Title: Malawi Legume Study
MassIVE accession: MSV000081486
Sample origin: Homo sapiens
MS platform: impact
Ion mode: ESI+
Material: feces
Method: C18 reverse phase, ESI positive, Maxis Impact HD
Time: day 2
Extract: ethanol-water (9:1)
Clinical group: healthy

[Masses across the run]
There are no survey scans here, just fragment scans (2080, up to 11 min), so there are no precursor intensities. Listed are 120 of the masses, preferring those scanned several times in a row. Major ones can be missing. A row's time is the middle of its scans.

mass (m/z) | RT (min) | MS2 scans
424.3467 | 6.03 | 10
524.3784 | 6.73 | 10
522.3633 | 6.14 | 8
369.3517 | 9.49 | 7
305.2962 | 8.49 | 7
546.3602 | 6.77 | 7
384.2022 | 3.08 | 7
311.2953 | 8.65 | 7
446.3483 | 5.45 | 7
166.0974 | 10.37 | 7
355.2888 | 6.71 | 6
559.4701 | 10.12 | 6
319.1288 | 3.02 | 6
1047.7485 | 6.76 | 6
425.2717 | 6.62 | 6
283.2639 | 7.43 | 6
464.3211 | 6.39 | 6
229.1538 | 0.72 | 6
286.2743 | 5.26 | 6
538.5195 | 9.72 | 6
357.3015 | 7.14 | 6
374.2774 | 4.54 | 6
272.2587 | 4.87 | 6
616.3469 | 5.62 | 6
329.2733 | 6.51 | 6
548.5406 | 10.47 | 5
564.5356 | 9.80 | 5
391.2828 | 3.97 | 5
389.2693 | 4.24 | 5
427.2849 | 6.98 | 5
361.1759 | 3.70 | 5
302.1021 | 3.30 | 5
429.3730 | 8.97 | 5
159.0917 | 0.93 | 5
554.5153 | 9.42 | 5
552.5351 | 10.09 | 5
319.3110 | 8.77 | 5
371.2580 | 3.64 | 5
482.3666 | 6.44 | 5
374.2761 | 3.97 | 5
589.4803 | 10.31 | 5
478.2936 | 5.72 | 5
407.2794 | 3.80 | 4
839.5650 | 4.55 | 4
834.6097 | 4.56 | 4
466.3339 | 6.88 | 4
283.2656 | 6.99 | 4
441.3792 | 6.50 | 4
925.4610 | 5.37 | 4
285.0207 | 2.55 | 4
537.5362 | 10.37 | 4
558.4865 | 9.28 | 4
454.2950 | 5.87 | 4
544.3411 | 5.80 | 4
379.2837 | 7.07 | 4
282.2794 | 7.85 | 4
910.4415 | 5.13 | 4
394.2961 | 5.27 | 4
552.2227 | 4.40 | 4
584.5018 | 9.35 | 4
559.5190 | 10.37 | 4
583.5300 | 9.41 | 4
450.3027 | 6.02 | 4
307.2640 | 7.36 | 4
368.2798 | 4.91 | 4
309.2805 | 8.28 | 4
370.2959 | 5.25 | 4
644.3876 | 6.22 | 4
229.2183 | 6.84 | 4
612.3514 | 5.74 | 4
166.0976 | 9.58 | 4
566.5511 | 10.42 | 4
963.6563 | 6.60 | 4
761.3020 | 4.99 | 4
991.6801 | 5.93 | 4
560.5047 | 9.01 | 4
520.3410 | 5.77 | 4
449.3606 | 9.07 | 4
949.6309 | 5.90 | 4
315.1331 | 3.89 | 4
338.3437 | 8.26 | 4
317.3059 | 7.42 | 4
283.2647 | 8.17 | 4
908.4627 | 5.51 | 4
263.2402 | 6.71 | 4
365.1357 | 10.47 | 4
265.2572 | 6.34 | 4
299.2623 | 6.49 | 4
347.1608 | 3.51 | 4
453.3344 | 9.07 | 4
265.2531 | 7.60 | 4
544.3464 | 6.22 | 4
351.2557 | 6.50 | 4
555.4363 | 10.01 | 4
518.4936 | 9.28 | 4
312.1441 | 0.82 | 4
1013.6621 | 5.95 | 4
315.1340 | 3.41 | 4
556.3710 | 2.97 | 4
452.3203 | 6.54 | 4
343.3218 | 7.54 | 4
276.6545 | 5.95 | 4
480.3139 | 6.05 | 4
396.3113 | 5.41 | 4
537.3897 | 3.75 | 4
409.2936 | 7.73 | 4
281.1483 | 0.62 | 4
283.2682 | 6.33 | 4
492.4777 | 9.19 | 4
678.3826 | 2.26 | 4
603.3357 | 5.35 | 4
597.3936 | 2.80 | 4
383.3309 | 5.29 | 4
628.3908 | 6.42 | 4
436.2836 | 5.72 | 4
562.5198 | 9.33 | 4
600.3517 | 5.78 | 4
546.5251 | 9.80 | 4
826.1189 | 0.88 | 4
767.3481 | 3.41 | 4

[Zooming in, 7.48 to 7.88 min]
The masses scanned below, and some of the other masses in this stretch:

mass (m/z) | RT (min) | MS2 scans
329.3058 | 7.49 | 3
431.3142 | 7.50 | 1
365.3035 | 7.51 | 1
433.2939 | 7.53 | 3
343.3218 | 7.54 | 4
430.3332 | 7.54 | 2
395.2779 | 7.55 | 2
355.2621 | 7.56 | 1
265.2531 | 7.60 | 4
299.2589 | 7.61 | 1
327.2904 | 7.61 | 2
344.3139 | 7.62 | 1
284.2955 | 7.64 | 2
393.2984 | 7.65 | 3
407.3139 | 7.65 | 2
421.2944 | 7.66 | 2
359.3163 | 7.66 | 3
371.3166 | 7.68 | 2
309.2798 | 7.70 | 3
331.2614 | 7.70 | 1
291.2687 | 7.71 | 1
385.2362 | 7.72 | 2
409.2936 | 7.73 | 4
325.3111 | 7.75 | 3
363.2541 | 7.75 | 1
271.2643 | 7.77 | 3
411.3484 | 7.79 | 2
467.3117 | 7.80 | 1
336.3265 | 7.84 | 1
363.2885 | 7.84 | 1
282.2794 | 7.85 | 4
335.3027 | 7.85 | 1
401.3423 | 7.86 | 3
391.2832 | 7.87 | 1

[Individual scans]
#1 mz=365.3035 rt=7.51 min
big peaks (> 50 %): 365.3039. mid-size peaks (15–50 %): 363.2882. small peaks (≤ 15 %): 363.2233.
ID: Best ion formula, uncertain: C21H42NaO3+.

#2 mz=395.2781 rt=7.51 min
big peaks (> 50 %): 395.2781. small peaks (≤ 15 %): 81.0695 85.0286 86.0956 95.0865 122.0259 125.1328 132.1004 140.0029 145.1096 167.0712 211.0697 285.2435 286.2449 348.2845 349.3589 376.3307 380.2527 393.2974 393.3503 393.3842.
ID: Fragments with one fitting formula: 125.1328 C9H17+, 95.0865 C7H11+, 86.0956 C5H12N+. Possible markers: 86.0956 (leucine or isoleucine immonium).

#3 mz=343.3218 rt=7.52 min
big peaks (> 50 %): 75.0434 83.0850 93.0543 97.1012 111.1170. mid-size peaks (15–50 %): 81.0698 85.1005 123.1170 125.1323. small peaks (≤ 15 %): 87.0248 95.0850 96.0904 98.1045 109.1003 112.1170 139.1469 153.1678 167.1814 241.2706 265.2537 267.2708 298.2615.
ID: Likely the lipid MG O-18:1 (C21H42O3, [M+H]+). Confidence 0.73.
Annotated peaks:
75.0434 C3H7O2+
81.0698 C6H9+
83.0850 C6H11+
85.1005 C6H13+
93.0543 C3H9O3+
95.0850 C7H11+
97.1012 C7H13+
109.1003 C8H13+
111.1170 C8H15+
123.1170 C9H15+
125.1323 C9H17+
139.1469 C10H19+
265.2537 C18H33O+
267.2708 C18H35O+ (C3H8O2 lost)

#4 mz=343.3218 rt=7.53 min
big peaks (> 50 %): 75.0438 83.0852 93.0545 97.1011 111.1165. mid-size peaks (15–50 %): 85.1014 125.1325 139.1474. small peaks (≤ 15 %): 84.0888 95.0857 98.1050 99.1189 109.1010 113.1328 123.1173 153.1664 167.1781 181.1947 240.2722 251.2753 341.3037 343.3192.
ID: Likely the lipid MG O-18:1 (C21H42O3, [M+H]+). Confidence 0.73.
Annotated peaks:
75.0438 C3H7O2+
83.0852 C6H11+
85.1014 C6H13+
93.0545 C3H9O3+
95.0857 C7H11+
97.1011 C7H13+
109.1010 C8H13+
111.1165 C8H15+
113.1328 C8H17+
123.1173 C9H15+
125.1325 C9H17+
139.1474 C10H19+
167.1781 C12H23+
181.1947 C13H25+
251.2753 C18H35+ (C3H8O3 lost)
343.3192 precursor

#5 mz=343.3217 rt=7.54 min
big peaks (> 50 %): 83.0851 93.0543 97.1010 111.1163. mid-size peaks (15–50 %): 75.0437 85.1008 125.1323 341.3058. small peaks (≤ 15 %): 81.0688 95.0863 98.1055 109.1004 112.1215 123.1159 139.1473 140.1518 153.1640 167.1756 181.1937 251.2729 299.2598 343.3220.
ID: Likely the lipid MG O-18:1 (C21H42O3, [M+H]+). Confidence 0.73.
Annotated peaks:
75.0437 C3H7O2+
81.0688 C6H9+
83.0851 C6H11+
85.1008 C6H13+
93.0543 C3H9O3+
95.0863 C7H11+
97.1010 C7H13+
109.1004 C8H13+
111.1163 C8H15+
123.1159 C9H15+
125.1323 C9H17+
139.1473 C10H19+
153.1640 C11H21+
181.1937 C13H25+
251.2729 C18H35+ (C3H8O3 lost)
299.2598 C18H35O3+ (C3H8 lost)
343.3220 precursor

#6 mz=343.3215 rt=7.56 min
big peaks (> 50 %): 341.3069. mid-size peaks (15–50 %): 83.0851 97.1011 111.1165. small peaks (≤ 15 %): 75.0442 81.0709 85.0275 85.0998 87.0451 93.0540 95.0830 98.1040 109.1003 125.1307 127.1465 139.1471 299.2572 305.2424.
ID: Ion formula C21H43O3+; adduct and structure open. Confidence 1.00.
Annotated peaks:
75.0442 C3H7O2+
81.0709 C6H9+
83.0851 C6H11+
85.0998 C6H13+
93.0540 C3H9O3+
97.1011 C7H13+
111.1165 C8H15+
139.1471 C10H19+

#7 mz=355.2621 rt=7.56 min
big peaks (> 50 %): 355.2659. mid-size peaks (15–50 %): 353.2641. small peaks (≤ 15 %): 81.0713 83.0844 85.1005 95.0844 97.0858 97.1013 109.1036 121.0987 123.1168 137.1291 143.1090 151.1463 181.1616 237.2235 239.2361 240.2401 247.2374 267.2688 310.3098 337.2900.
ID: Fragments with one fitting formula: 97.1013 C7H13+, 85.1005 C6H13+, 83.0844 C6H11+, 81.0713 C6H9+.

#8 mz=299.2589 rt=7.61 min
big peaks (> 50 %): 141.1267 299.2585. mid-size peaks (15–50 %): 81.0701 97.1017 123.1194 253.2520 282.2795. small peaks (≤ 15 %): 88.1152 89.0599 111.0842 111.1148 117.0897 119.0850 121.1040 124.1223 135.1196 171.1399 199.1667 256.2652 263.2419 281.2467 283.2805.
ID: Ion formula C18H35O3+; adduct and structure open.

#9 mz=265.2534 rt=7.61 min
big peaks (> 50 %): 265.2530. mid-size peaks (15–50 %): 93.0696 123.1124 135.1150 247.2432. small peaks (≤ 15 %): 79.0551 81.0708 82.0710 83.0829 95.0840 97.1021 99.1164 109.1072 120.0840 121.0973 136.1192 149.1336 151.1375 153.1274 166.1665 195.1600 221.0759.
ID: Ion C18H33O+, likely [M+H-H2O]+ of C18H34O2; structure open. Confidence 0.89.
Annotated peaks:
79.0551 C6H7+
81.0708 C6H9+
93.0696 C7H9+
95.0840 C7H11+
97.1021 C7H13+
99.1164 C7H15+
149.1336 C11H17+
153.1274 C10H17O+
247.2432 C18H31+ (H2O lost)
265.2530 precursor

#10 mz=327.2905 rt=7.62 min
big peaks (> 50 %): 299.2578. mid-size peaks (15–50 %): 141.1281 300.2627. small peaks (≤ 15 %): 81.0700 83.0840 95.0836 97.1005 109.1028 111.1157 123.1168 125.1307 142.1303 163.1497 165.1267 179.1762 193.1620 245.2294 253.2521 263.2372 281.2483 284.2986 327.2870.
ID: Ion C20H39O3+, likely [M+H]+ of C20H38O3; structure open. Confidence 0.98.
Ranked candidates for C20H38O3 [M+H]+:
ethyl 10-oxooctadecanoate, CCCCCCCCC(=O)CCCCCCCCC(=O)OCC 0.25
none of these 0.75
Annotated peaks:
81.0700 C6H9+
83.0840 C6H11+
97.1005 C7H13+
109.1028 C8H13+
111.1157 C8H15+
123.1168 C9H15+
141.1281 C9H17O+
165.1267 C11H17O+
253.2521 C17H33O+ (C3H6O2 lost)
263.2372 C18H31O+
281.2483 C18H33O2+ (C2H6O lost)
299.2578 C18H35O3+ (C2H4 lost)
327.2870 precursor

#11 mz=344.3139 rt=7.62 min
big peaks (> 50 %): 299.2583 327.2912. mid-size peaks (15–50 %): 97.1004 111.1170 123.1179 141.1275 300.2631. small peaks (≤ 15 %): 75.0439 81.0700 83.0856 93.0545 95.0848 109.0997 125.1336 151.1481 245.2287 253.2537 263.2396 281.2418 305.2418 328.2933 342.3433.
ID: Best ion formula, uncertain: C20H42NO3+. Confidence 0.54.
Annotated peaks:
75.0439 C3H7O2+
81.0700 C6H9+
83.0856 C6H11+
93.0545 C3H9O3+
95.0848 C7H11+
97.1004 C7H13+
109.0997 C8H13+
111.1170 C8H15+
123.1179 C9H15+
125.1336 C9H17+
141.1275 C9H17O+
151.1481 C11H19+
245.2287 C18H29+
253.2537 C17H33O+ (C3H9NO2 lost)
263.2396 C18H31O+
299.2583 C18H35O3+ (C2H7N lost)
327.2912 C20H39O3+ (NH3 lost)

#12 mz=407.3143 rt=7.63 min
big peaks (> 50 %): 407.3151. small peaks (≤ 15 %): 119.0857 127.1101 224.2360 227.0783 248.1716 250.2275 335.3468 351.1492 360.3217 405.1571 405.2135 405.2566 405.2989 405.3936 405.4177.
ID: Best ion formula, uncertain: C23H44NaO4+. This ion alone may not settle the call.

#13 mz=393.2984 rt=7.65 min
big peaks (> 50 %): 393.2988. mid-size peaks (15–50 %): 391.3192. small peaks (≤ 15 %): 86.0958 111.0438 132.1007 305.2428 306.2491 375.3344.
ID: Best ion formula, uncertain: C22H42NaO4+. This ion alone may not settle the call.

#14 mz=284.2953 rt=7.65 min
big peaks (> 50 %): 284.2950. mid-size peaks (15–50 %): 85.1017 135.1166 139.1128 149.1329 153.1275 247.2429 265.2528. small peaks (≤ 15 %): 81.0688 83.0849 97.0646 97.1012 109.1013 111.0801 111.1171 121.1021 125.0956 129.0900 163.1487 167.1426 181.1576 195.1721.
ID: Ion formula C18H38NO+; adduct and structure open. Confidence 0.93.
Annotated peaks:
81.0688 C6H9+
83.0849 C6H11+
85.1017 C6H13+
97.0646 C6H9O+
97.1012 C7H13+
109.1013 C8H13+
111.0801 C7H11O+
111.1171 C8H15+
121.1021 C9H13+
125.0956 C8H13O+
135.1166 C10H15+
139.1128 C9H15O+
149.1329 C11H17+
153.1275 C10H17O+
284.2950 precursor

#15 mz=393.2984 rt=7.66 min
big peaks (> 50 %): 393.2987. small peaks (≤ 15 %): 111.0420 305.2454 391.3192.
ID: Best ion formula, uncertain: C22H42NaO4+. This ion alone may not settle the call.

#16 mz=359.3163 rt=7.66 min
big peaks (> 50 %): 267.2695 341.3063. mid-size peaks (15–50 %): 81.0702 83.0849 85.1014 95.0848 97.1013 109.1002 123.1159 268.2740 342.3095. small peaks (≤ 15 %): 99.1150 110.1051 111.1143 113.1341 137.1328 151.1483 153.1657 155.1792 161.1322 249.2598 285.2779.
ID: Tentative: MG 18:0 (C21H42O4, [M+H]+). Branching and the place of the chain on the backbone are not determined.
Annotated peaks:
81.0702 C6H9+
83.0849 C6H11+
85.1014 C6H13+
95.0848 C7H11+
97.1013 C7H13+
109.1002 C8H13+
123.1159 C9H15+
137.1328 C10H17+
151.1483 C11H19+
249.2598 C18H33+
267.2695 C18H35O+ (C3H8O3 lost)
285.2779 C18H37O2+ (C3H6O2 lost)
341.3063 C21H41O3+ (H2O lost)

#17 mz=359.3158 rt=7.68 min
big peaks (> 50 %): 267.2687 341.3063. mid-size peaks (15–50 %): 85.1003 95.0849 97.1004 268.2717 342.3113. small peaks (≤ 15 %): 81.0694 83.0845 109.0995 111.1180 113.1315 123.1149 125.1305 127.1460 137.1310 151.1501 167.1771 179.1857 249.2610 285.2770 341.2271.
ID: Likely the lipid MG 18:0 (C21H42O4, [M+H]+). Confidence 0.76.
Annotated peaks:
81.0694 C6H9+
83.0845 C6H11+
85.1003 C6H13+
95.0849 C7H11+
97.1004 C7H13+
109.0995 C8H13+
111.1180 C8H15+
113.1315 C8H17+
137.1310 C10H17+
267.2687 C18H35O+ (C3H8O3 lost)
285.2770 C18H37O2+ (C3H6O2 lost)
341.3063 C21H41O3+ (H2O lost)

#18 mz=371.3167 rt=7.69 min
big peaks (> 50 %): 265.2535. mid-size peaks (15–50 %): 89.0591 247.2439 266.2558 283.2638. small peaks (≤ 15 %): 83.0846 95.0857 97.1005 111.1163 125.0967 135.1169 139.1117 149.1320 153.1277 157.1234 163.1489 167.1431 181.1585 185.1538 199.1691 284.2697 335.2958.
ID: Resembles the [M+H]+ spectrum of MG 18:1 (m/z 357.2999); the precursor differs by +CH2. That gives C22H42O4 ([M+H]+). Likely change: one more CH2 (methylated form or homolog). Treat the relationship as a lead only.
Annotated peaks:
83.0846 C6H11+
95.0857 C7H11+
97.1005 C7H13+
111.1163 C8H15+
125.0967 C8H13O+
135.1169 C10H15+
139.1117 C9H15O+
149.1320 C11H17+
153.1277 C10H17O+
157.1234 C9H17O2+
163.1489 C12H19+
167.1431 C11H19O+
181.1585 C12H21O+
185.1538 C11H21O2+
199.1691 C12H23O2+
265.2535 C18H33O+
283.2638 C18H35O2+ (C4H8O2 lost)

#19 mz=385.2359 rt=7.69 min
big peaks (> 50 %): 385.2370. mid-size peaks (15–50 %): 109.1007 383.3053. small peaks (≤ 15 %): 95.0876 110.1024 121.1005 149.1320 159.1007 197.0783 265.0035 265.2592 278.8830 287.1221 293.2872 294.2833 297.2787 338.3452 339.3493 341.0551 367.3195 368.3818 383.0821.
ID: Unassigned.

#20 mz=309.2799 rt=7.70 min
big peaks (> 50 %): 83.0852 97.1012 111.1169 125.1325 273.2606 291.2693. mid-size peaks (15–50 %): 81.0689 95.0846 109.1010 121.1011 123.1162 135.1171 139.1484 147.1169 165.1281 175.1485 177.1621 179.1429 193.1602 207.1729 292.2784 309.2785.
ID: Ion formula C20H37O2+; adduct and structure open. May be an in-source fragment. Confidence 1.00.
Annotated peaks:
81.0689 C6H9+
83.0852 C6H11+
95.0846 C7H11+
97.1012 C7H13+
109.1010 C8H13+
111.1169 C8H15+
121.1011 C9H13+
123.1162 C9H15+
125.1325 C9H17+
135.1171 C10H15+
139.1484 C10H19+
147.1169 C11H15+
165.1281 C11H17O+
177.1621 C13H21+
179.1429 C12H19O+
193.1602 C13H21O+
207.1729 C14H23O+
273.2606 C20H33+ (2 H2O lost)
291.2693 C20H35O+ (H2O lost)
309.2785 precursor

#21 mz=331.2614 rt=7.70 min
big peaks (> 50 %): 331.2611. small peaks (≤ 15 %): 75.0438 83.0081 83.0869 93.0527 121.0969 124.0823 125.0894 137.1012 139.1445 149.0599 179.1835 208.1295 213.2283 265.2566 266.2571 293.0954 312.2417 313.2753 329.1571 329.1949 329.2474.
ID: Best ion formula, uncertain: C22H35O2+. This scan alone may not settle the call.

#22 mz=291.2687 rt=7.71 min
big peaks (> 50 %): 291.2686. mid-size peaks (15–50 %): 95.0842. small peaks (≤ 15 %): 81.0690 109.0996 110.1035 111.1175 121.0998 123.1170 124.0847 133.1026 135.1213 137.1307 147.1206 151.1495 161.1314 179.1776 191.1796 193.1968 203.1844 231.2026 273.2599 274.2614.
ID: Ion formula C20H35O+; adduct and structure open. Confidence 1.00.
Annotated peaks:
81.0690 C6H9+
95.0842 C7H11+
109.0996 C8H13+
111.1175 C8H15+
121.0998 C9H13+
123.1170 C9H15+
133.1026 C10H13+
151.1495 C11H19+
161.1314 C12H17+
179.1776 C13H23+
191.1796 C14H23+
193.1968 C14H25+ (C6H10O lost)
273.2599 C20H33+ (H2O lost)
291.2686 precursor

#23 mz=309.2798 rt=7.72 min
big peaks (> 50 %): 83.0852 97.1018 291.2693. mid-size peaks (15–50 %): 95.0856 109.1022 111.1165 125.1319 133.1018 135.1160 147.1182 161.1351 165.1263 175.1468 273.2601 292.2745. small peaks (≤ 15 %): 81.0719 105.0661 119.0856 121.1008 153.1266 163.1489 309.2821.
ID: Ion formula C20H37O2+; adduct and structure open. May be an in-source fragment. Confidence 1.00.
Annotated peaks:
83.0852 C6H11+
95.0856 C7H11+
97.1018 C7H13+
109.1022 C8H13+
111.1165 C8H15+
119.0856 C9H11+
121.1008 C9H13+
125.1319 C9H17+
133.1018 C10H13+
135.1160 C10H15+
147.1182 C11H15+
153.1266 C10H17O+
163.1489 C12H19+
165.1263 C11H17O+
273.2601 C20H33+ (2 H2O lost)
291.2693 C20H35O+ (H2O lost)
309.2821 precursor

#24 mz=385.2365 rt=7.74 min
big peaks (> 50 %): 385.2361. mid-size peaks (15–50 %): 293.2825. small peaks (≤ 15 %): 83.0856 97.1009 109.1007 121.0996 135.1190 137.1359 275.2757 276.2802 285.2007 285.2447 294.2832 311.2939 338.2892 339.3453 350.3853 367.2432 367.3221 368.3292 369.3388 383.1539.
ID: Fragments with one fitting formula: 97.1009 C7H13+, 83.0856 C6H11+.

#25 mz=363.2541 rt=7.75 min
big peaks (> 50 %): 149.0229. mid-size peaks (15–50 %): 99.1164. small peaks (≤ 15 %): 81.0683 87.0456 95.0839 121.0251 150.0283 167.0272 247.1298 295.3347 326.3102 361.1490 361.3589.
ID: [M+H]+ of C22H34O4; a weak lead is Diheptyl phthalate, CCCCCCCOC(=O)c1ccccc1C(=O)OCCCCCCC or something close to it. Confidence 0.61. Likely class: Benzene and substituted derivatives. This scan alone may not settle the call.
Ranked candidates for C22H34O4 [M+H]+:
Diheptyl phthalate, CCCCCCCOC(=O)c1ccccc1C(=O)OCCCCCCC 0.13
none of these 0.87
Annotated peaks:
99.1164 C7H15+
149.0229 C8H5O3+

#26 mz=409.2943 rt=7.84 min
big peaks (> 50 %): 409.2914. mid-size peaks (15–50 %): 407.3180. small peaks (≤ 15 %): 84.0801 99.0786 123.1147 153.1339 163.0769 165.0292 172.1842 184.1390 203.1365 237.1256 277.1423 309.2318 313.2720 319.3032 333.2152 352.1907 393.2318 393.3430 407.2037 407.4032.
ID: Fragments with one fitting formula: 84.0801 C5H10N+. Possible markers: 84.0801 (lysine or pipecolate immonium).

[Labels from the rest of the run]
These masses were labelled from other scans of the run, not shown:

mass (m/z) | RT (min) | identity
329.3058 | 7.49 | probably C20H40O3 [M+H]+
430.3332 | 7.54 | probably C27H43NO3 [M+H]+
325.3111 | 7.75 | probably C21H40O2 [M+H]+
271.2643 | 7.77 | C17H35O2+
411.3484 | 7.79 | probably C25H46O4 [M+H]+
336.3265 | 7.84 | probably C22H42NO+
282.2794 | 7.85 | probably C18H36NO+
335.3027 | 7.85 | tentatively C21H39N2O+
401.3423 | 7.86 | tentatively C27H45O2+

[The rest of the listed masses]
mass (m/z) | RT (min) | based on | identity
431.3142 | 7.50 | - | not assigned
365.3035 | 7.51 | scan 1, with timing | probably [M+Na]+ of the molecule that gives 343.3218 (likely MG O-18:1)
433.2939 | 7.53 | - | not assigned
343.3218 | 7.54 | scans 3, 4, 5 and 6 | likely MG O-18:1, C21H42O3 [M+H]+
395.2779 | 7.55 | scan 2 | not assigned
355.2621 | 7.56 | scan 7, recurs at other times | not assigned (perhaps background, or a peak's tail)
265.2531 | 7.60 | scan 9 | probably C18H34O2 [M+H-H2O]+
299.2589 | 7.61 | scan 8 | probably C18H35O3+
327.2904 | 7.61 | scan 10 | probably C20H38O3 [M+H]+
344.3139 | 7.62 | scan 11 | tentatively C20H42NO3+
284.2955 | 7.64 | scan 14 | C18H38NO+
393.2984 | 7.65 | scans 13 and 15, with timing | probably [M+Na]+ of the molecule that gives 371.3166 (C22H42O4)
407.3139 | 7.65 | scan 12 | tentatively C23H44NaO4+
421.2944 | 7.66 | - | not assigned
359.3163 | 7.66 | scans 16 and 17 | likely MG 18:0, C21H42O4 [M+H]+
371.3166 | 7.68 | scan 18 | probably C22H42O4 [M+H]+
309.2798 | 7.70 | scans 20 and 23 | C20H37O2+
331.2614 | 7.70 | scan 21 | tentatively C22H35O2+
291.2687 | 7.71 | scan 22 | C20H35O+
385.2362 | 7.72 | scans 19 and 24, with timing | probably [M+Na]+ of the molecule that gives 363.2541 (tentatively Diheptyl phthalate or an isomer), usually a lab contaminant
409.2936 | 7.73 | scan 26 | not assigned
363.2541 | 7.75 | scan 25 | tentatively Diheptyl phthalate or an isomer, C22H34O4 [M+H]+, usually a lab contaminant
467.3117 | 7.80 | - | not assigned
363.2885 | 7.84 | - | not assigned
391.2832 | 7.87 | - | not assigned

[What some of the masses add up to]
- At 7.54 min, 2 masses probably come from one molecule, likely MG O-18:1 (C21H42O3): 343.3218 [M+H]+ and 365.3035 [M+Na]+.
- At 7.68 min, 2 masses probably come from one molecule, C22H42O4: 371.3166 [M+H]+ and 393.2984 [M+Na]+.
- At 7.75 min, 2 masses probably come from one molecule, tentatively Diheptyl phthalate or an isomer (C22H34O4), usually a lab contaminant: 363.2541 [M+H]+ and 385.2362 [M+Na]+.